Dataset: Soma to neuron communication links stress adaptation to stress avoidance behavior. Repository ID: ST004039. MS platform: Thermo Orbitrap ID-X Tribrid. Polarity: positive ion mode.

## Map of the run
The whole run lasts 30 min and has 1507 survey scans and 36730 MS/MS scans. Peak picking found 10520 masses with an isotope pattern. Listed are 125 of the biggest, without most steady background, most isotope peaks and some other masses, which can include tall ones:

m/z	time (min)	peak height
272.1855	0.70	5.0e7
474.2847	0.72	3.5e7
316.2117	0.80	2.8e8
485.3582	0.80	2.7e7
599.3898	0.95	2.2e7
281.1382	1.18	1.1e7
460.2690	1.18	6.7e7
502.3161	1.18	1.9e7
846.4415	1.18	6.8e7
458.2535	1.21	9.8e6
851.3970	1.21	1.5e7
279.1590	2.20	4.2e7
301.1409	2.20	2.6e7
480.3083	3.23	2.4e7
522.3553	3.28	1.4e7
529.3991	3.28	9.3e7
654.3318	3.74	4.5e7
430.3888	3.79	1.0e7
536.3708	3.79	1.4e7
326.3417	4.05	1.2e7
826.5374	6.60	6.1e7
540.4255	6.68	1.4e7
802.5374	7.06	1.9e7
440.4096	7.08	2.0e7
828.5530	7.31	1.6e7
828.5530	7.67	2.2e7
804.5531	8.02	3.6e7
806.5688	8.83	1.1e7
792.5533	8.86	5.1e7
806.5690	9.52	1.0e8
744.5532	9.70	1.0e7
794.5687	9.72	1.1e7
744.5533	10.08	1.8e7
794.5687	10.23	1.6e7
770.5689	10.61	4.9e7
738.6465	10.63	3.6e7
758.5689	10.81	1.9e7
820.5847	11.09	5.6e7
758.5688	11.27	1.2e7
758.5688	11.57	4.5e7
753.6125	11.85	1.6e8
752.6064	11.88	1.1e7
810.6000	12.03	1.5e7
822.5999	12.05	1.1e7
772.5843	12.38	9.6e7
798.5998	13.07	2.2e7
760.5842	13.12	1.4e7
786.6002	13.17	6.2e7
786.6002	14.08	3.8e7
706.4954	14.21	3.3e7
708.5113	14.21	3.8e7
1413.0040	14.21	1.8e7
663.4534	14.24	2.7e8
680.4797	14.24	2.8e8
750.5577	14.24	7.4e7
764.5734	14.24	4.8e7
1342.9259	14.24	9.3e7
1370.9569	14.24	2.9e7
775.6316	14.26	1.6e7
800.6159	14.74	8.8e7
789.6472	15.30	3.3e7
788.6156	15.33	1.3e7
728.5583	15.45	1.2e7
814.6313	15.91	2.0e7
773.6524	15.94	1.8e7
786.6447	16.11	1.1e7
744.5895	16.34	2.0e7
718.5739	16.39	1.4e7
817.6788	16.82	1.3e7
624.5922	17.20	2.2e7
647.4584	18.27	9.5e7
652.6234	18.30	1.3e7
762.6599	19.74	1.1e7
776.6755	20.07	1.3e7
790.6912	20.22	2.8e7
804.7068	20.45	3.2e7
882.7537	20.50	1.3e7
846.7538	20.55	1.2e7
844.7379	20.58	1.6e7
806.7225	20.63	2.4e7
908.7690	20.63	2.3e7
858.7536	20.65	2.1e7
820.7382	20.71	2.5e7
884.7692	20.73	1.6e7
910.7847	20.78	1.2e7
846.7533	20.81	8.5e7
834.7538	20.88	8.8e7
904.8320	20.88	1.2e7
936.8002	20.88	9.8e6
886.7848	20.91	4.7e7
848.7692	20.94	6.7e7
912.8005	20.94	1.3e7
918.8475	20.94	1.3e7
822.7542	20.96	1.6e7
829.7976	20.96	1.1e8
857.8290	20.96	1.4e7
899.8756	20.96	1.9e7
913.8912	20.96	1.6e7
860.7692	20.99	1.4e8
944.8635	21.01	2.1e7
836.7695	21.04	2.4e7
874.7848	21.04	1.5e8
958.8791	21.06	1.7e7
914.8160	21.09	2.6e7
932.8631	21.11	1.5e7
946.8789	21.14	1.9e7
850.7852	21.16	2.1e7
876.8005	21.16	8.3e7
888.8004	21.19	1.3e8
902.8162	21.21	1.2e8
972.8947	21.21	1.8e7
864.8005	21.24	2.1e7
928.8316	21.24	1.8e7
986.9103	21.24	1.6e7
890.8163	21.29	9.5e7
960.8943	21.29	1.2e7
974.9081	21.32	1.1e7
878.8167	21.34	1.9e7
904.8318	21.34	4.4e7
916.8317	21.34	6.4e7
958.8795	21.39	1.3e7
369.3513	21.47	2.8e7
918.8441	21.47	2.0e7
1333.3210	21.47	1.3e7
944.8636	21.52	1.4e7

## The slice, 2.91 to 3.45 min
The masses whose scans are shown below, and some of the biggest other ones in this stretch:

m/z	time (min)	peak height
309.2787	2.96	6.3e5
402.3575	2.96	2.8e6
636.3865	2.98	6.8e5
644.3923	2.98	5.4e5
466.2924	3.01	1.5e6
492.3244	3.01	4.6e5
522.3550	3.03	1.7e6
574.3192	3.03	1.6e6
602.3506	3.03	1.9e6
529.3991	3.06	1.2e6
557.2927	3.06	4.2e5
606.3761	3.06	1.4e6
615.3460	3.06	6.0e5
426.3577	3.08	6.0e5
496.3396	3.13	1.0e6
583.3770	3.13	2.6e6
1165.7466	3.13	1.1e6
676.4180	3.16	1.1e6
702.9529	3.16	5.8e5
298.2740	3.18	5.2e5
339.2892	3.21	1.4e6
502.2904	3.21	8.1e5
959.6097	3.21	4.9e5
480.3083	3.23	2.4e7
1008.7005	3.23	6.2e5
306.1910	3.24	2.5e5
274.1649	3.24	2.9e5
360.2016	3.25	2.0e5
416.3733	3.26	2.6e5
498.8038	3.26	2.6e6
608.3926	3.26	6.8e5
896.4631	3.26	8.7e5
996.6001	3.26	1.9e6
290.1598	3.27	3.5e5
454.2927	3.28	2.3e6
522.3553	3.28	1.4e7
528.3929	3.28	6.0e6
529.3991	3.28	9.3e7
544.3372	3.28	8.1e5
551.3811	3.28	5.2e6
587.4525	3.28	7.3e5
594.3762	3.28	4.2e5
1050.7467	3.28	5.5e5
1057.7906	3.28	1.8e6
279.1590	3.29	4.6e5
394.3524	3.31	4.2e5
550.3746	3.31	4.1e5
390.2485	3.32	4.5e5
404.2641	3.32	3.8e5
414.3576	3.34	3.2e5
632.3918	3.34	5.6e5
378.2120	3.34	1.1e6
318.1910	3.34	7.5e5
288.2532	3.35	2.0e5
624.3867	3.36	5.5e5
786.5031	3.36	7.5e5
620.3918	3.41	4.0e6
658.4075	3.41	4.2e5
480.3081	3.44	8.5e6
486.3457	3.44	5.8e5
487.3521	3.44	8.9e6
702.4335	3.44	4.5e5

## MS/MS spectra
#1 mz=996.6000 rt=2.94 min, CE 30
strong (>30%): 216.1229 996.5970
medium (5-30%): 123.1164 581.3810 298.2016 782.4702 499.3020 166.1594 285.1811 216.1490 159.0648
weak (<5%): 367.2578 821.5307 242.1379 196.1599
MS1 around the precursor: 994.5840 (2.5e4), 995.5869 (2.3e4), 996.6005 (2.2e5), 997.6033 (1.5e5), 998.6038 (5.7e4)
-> Small ions: 159.0648 C7H11O4+, 123.1164 C9H15+.

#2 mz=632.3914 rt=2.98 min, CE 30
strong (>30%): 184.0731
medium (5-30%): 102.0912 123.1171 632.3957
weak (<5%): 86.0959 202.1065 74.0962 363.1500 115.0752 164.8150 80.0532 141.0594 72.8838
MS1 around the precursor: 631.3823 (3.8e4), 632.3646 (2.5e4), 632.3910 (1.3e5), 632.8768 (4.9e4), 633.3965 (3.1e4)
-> Probably PS 26:1, C32H60NO10P, as [M+H-H2O]+. A better scan would help confirm this.
Peak assignments: 632.3957 = C32H59NO9P+ (precursor); 202.1065 = C9H16NO4+; 184.0731 = C5H15NO4P+; 123.1171 = C9H15+; 102.0912 = C5H12NO+; 86.0959 = C5H12N+; 74.0962 = C4H12N+

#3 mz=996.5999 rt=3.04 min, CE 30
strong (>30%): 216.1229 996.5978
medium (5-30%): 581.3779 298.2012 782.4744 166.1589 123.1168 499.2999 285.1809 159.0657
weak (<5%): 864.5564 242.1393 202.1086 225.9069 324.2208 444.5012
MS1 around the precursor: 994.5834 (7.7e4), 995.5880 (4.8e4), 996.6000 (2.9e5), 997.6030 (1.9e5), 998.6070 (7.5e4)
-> Small ions: 166.1589 C11H20N+, 123.1168 C9H15+.

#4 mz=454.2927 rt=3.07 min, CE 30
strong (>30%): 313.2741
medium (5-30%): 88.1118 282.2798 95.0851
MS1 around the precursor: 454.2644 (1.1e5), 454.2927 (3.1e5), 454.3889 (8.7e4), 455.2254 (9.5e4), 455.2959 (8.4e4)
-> Probably LPE 16:0, C21H44NO7P, as [M+H]+.
Peak assignments: 313.2741 = C19H37O3+; 95.0851 = C7H11+; 88.1118 = C5H14N+

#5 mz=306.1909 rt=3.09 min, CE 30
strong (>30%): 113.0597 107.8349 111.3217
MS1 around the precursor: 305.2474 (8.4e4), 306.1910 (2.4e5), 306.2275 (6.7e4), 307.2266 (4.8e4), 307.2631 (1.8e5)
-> Composition C14H28NO6+; not identified further. A better scan would help confirm this. Some main peaks are unassigned, so the spectrum may be mixed.

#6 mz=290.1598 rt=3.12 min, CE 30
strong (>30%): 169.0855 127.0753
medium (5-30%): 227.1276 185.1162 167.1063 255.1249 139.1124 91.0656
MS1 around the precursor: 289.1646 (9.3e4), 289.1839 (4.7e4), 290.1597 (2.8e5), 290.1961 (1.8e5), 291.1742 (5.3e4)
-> C13H24NO6+; most likely C13H20O6 as [M+NH4]+. No structure assigned.
Peak assignments: 227.1276 = C12H19O4+ (CH5NO2 lost); 185.1162 = C10H17O3+; 169.0855 = C9H13O3+; 167.1063 = C10H15O2+; 139.1124 = C9H15O+; 127.0753 = C7H11O2+

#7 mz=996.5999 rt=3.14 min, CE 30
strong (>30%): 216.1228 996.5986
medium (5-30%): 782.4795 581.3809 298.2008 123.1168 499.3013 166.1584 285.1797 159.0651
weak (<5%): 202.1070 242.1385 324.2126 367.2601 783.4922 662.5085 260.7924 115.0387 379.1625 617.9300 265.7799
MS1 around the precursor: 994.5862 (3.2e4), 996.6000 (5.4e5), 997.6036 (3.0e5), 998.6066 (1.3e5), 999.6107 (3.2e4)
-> Small ions: 166.1584 C11H20N+, 159.0651 C7H11O4+, 123.1168 C9H15+.

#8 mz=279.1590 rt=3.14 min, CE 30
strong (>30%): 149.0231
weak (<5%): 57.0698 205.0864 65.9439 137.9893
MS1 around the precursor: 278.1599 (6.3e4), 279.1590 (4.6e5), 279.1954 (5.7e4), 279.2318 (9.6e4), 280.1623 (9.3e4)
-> C16H23O4+; most likely C16H22O4 as [M+H]+. No structure assigned. Class: Benzene and substituted derivatives.
Chance of each structure for C16H22O4 [M+H]+: 32% Dibutyl phthalate, CCCCOC(=O)c1ccccc1C(=O)OCCCC; 7% Butyl isobutyl phthalate, CCCCOC(=O)c1ccccc1C(=O)OCC(C)C; 5% Octyl hydrogen phthalate, CCCCCCCCOC(=O)c1ccccc1C(=O)O; 4% Diisobutyl phthalate, CC(C)COC(=O)c1ccccc1C(=O)OCC(C)C; 52% something else
Peak assignments: 149.0231 = C8H5O3+

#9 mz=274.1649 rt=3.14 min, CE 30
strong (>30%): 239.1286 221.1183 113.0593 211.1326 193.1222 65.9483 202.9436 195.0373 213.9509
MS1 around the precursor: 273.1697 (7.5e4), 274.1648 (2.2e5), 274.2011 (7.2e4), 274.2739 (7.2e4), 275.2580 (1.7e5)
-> Composition C13H24NO5+; not identified further. A better scan would help confirm this.

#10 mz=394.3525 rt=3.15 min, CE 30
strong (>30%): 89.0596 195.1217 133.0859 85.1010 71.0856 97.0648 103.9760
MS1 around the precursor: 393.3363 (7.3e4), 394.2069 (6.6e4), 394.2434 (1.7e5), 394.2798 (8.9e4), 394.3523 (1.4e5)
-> C21H48NO5+; most likely C21H44O5 as [M+NH4]+. No structure assigned. Class: Organooxygen compounds.
Peak assignments: 195.1217 = C8H19O5+; 97.0648 = C6H9O+; 85.1010 = C6H13+; 71.0856 = C5H11+

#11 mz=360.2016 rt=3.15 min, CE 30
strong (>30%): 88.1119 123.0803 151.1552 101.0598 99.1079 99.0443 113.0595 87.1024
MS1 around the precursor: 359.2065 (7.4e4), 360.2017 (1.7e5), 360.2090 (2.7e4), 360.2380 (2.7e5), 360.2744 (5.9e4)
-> Tentative composition C17H30NO7+. This ion alone may not settle the call. The spectrum may be mixed.
Peak assignments: 123.0803 = C8H11O+; 113.0595 = C6H9O2+; 101.0598 = C5H9O2+; 99.0443 = C5H7O2+; 88.1119 = C5H14N+

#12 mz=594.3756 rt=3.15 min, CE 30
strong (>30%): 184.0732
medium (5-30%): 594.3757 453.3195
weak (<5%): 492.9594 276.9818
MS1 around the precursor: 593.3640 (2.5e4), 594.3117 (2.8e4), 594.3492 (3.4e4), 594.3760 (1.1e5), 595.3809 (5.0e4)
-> Probably PC 21:1;O, C29H56NO9P, as [M+H]+.
Peak assignments: 594.3757 = C29H57NO9P+ (precursor); 453.3195 = C26H45O6+; 184.0732 = C5H15NO4P+

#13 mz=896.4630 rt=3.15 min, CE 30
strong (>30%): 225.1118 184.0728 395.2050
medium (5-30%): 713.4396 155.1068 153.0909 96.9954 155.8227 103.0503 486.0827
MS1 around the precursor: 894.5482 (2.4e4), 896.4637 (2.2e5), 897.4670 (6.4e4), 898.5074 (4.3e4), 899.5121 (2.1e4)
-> Small ions: 155.1068 C9H15O2+, 153.0909 C9H13O2+, 103.0503 C3H7N2O2+.

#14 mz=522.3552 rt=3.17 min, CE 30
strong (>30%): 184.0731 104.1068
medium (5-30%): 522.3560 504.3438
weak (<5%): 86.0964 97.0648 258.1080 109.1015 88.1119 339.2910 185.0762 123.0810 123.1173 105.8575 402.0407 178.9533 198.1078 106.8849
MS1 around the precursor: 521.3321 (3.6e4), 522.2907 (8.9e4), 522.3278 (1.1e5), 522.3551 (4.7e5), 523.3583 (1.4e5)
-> LPC 18:1, C26H52NO7P, [M+H]+; lysophosphatidylcholine by its class-specific fragments.
Peak assignments: 522.3560 = C26H53NO7P+ (precursor); 504.3438 = C26H51NO6P+ (H2O lost); 184.0731 = C5H15NO4P+; 104.1068 = C5H14NO+; 86.0964 = C5H12N+

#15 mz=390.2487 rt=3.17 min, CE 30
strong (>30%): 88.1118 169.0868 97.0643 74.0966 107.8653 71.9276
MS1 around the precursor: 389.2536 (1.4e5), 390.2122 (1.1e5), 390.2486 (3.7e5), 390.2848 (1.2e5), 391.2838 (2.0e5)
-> Tentative composition C19H36NO7+. A better scan would help confirm this.
Peak assignments: 97.0643 = C6H9O+; 88.1118 = C5H14N+; 74.0966 = C4H12N+

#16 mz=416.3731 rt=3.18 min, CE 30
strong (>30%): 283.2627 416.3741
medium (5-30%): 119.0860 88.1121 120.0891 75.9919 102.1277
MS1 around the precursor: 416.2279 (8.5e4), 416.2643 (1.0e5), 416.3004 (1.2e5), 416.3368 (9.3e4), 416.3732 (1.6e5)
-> Composition C24H50NO4+; not identified further.
Peak assignments: 416.3741 = C24H50NO4+ (precursor); 283.2627 = C18H35O2+; 119.0860 = C9H11+; 102.1277 = C6H16N+; 88.1121 = C5H14N+

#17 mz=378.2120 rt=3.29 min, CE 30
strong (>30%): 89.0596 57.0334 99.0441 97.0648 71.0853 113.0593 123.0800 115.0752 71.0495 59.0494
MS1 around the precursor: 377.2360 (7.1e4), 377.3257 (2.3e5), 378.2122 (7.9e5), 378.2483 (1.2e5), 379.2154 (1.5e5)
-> Tentative composition C17H32NO8+.
Chance of each structure for C17H28O8 [M+NH4]+: 16% C(OCC(COCC1CO1)(COCC1CO1)COCC1CO1)C1CO1; 6% bis[3-(oxiran-2-ylmethoxy)propyl] pentanedioate, O=C(CCCC(=O)OCCCOCC1CO1)OCCCOCC1CO1; 78% something else
Peak assignments: 123.0800 = C8H11O+; 115.0752 = C6H11O2+; 113.0593 = C6H9O2+; 99.0441 = C5H7O2+; 97.0648 = C6H9O+; 89.0596 = C4H9O2+; 71.0853 = C5H11+; 71.0495 = C4H7O+; 59.0494 = C3H7O+; 57.0334 = C3H5O+

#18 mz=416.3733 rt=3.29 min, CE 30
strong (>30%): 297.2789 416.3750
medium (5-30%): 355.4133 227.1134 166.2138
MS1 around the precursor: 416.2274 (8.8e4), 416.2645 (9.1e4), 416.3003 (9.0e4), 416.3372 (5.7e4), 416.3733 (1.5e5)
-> Composition C24H50NO4+; not identified further.
Peak assignments: 416.3750 = C24H50NO4+ (precursor); 297.2789 = C19H37O2+

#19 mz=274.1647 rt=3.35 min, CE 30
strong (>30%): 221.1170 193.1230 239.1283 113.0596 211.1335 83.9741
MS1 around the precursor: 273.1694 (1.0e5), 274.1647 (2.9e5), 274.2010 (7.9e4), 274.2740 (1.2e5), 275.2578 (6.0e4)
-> C13H24NO5+; most likely C13H20O5 as [M+NH4]+. No structure assigned.
Peak assignments: 239.1283 = C13H19O4+ (H2O + NH3 lost); 221.1170 = C13H17O3+ (2 H2O + NH3 lost); 113.0596 = C6H9O2+

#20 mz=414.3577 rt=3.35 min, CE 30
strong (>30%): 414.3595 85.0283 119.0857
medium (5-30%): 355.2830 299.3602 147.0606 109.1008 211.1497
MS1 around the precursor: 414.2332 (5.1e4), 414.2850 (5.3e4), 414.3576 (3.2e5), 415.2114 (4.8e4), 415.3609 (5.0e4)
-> Composition C24H48NO4+; not identified further.
Peak assignments: 414.3595 = C24H48NO4+ (precursor); 355.2830 = C21H39O4+ (C3H9N lost); 119.0857 = C9H11+; 109.1008 = C8H13+; 85.0283 = C4H5O2+

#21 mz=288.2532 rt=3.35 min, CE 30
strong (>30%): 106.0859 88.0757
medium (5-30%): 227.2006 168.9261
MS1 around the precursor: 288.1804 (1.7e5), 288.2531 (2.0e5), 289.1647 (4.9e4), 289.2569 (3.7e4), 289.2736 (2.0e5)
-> [M+H]+ of C16H33NO3: Lauryl diethanolamide, CCCCCCCCCCCC(=O)N(CCO)CCO, or an isomer much like it.
Chance of each structure for C16H33NO3 [M+H]+: 16% Lauryl diethanolamide, CCCCCCCCCCCC(=O)N(CCO)CCO; 84% something else
Peak assignments: 227.2006 = C14H27O2+ (C2H7NO lost); 106.0859 = C4H12NO2+; 88.0757 = C4H10NO+

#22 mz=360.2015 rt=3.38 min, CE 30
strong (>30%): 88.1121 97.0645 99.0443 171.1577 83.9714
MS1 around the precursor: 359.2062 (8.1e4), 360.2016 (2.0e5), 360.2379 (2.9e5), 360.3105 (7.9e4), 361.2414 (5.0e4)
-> Composition C17H30NO7+; not identified further. This ion alone may not settle the call.
Peak assignments: 99.0443 = C5H7O2+; 97.0645 = C6H9O+; 88.1121 = C5H14N+

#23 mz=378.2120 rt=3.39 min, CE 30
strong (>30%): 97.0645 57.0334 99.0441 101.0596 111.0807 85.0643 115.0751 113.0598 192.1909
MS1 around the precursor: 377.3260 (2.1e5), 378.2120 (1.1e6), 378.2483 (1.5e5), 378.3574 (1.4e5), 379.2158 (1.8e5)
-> C17H32NO8+; most likely C17H28O8 as [M+NH4]+. No structure assigned.
Chance of each structure for C17H28O8 [M+NH4]+: 29% C(OCC(COCC1CO1)(COCC1CO1)COCC1CO1)C1CO1; 5% CCC(=O)OCC(COC(=O)CC)(COC(=O)CC)COC(=O)CC; 66% something else
Peak assignments: 115.0751 = C6H11O2+; 113.0598 = C6H9O2+; 111.0807 = C7H11O+; 101.0596 = C5H9O2+; 99.0441 = C5H7O2+; 97.0645 = C6H9O+; 85.0643 = C5H9O+; 57.0334 = C3H5O+

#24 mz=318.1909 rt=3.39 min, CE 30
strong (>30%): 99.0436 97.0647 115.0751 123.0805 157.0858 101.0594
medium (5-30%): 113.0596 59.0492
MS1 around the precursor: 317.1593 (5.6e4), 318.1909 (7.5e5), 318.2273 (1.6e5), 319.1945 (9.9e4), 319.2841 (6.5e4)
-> C15H28NO6+; most likely C15H24O6 as [M+NH4]+. No structure assigned.
Peak assignments: 157.0858 = C8H13O3+; 123.0805 = C8H11O+; 115.0751 = C6H11O2+; 113.0596 = C6H9O2+; 101.0594 = C5H9O2+; 99.0436 = C5H7O2+; 97.0647 = C6H9O+; 59.0492 = C3H7O+

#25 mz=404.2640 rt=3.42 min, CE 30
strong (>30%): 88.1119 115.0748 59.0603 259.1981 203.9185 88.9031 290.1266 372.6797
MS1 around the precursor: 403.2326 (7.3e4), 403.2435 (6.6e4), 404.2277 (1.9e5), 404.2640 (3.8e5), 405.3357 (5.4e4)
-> Tentative composition C20H38NO7+. A better scan would help confirm this.

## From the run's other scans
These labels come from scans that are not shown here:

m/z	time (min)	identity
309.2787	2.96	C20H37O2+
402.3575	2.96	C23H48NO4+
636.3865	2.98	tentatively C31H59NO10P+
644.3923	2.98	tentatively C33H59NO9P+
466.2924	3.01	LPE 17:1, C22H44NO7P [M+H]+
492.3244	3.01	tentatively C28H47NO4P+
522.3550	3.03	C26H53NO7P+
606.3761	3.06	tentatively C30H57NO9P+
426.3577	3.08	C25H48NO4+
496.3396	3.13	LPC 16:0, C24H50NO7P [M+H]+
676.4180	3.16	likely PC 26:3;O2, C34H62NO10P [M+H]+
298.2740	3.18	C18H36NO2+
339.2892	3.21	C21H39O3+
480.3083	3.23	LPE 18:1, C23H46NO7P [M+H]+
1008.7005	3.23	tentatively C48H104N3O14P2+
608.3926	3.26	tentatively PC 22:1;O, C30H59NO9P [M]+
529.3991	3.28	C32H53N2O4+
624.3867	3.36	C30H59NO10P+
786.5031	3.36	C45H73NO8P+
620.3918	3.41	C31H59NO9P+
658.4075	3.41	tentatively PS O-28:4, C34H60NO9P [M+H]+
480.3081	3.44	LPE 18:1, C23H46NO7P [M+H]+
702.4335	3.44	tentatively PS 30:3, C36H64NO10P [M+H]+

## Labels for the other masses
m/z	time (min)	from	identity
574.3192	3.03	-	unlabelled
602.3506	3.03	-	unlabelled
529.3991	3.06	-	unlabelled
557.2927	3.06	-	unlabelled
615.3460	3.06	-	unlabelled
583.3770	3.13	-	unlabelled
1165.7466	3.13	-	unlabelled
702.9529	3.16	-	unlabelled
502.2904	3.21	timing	probably [M+Na]+ of the molecule that gives 480.3083 (LPE 18:1)
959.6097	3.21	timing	probably [2M+H]+ of the molecule that gives 480.3083 (LPE 18:1)
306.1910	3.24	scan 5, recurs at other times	probably C14H28NO6+ (the spectrum may be mixed) (perhaps background, or a peak's tail)
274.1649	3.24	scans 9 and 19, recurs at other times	probably C13H20O5 [M+NH4]+ (perhaps background, or a peak's tail)
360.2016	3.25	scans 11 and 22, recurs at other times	tentatively C17H30NO7+ (the spectrum may be mixed) (perhaps background, or a peak's tail)
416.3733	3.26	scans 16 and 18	C24H50NO4+
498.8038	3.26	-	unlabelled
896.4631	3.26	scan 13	unlabelled
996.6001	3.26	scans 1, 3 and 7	unlabelled
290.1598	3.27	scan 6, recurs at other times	probably C13H20O6 [M+NH4]+ (perhaps background, or a peak's tail)
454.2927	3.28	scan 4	likely LPE 16:0, C21H44NO7P [M+H]+
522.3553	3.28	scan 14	LPC 18:1, C26H52NO7P [M+H]+
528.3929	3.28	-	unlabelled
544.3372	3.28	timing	probably [M+Na]+ of the molecule that gives 522.3553 (LPC 18:1)
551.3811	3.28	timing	probably [M+Na]+ of the molecule that gives 529.3991 (C32H52N2O4)
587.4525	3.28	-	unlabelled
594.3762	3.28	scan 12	likely PC 21:1;O, C29H56NO9P [M+H]+
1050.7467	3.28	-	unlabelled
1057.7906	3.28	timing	probably [2M+H]+ of the molecule that gives 529.3991 (C32H52N2O4)
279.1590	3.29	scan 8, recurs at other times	probably C16H22O4 [M+H]+ (perhaps background, or a peak's tail)
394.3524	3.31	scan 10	probably C21H44O5 [M+NH4]+
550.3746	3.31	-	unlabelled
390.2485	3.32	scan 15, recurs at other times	tentatively C19H36NO7+ (perhaps background, or a peak's tail)
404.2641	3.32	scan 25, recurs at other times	tentatively C20H38NO7+ (perhaps background, or a peak's tail)
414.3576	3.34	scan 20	C24H48NO4+
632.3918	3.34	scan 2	likely PS 26:1, C32H60NO10P [M+H-H2O]+
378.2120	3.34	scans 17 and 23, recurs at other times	probably C17H28O8 [M+NH4]+ (perhaps background, or a peak's tail)
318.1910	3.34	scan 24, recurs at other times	probably C15H24O6 [M+NH4]+ (perhaps background, or a peak's tail)
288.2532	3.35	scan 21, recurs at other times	Lauryl diethanolamide or an isomer, C16H33NO3 [M+H]+, usually a lab contaminant (perhaps background, or a peak's tail)
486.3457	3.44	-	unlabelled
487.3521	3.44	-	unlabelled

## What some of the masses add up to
- At 3.23 min, 3 masses probably come from one molecule, LPE 18:1 (C23H46NO7P): 480.3083 [M+H]+, 502.2904 [M+Na]+ and 959.6097 [2M+H]+.
- At 3.28 min, 2 masses probably come from one molecule, LPC 18:1 (C26H52NO7P): 522.3553 [M+H]+ and 544.3372 [M+Na]+.
- At 3.28 min, 3 masses probably come from one molecule, C32H52N2O4: 529.3991 [M+H]+, 551.3811 [M+Na]+ and 1057.7906 [2M+H]+.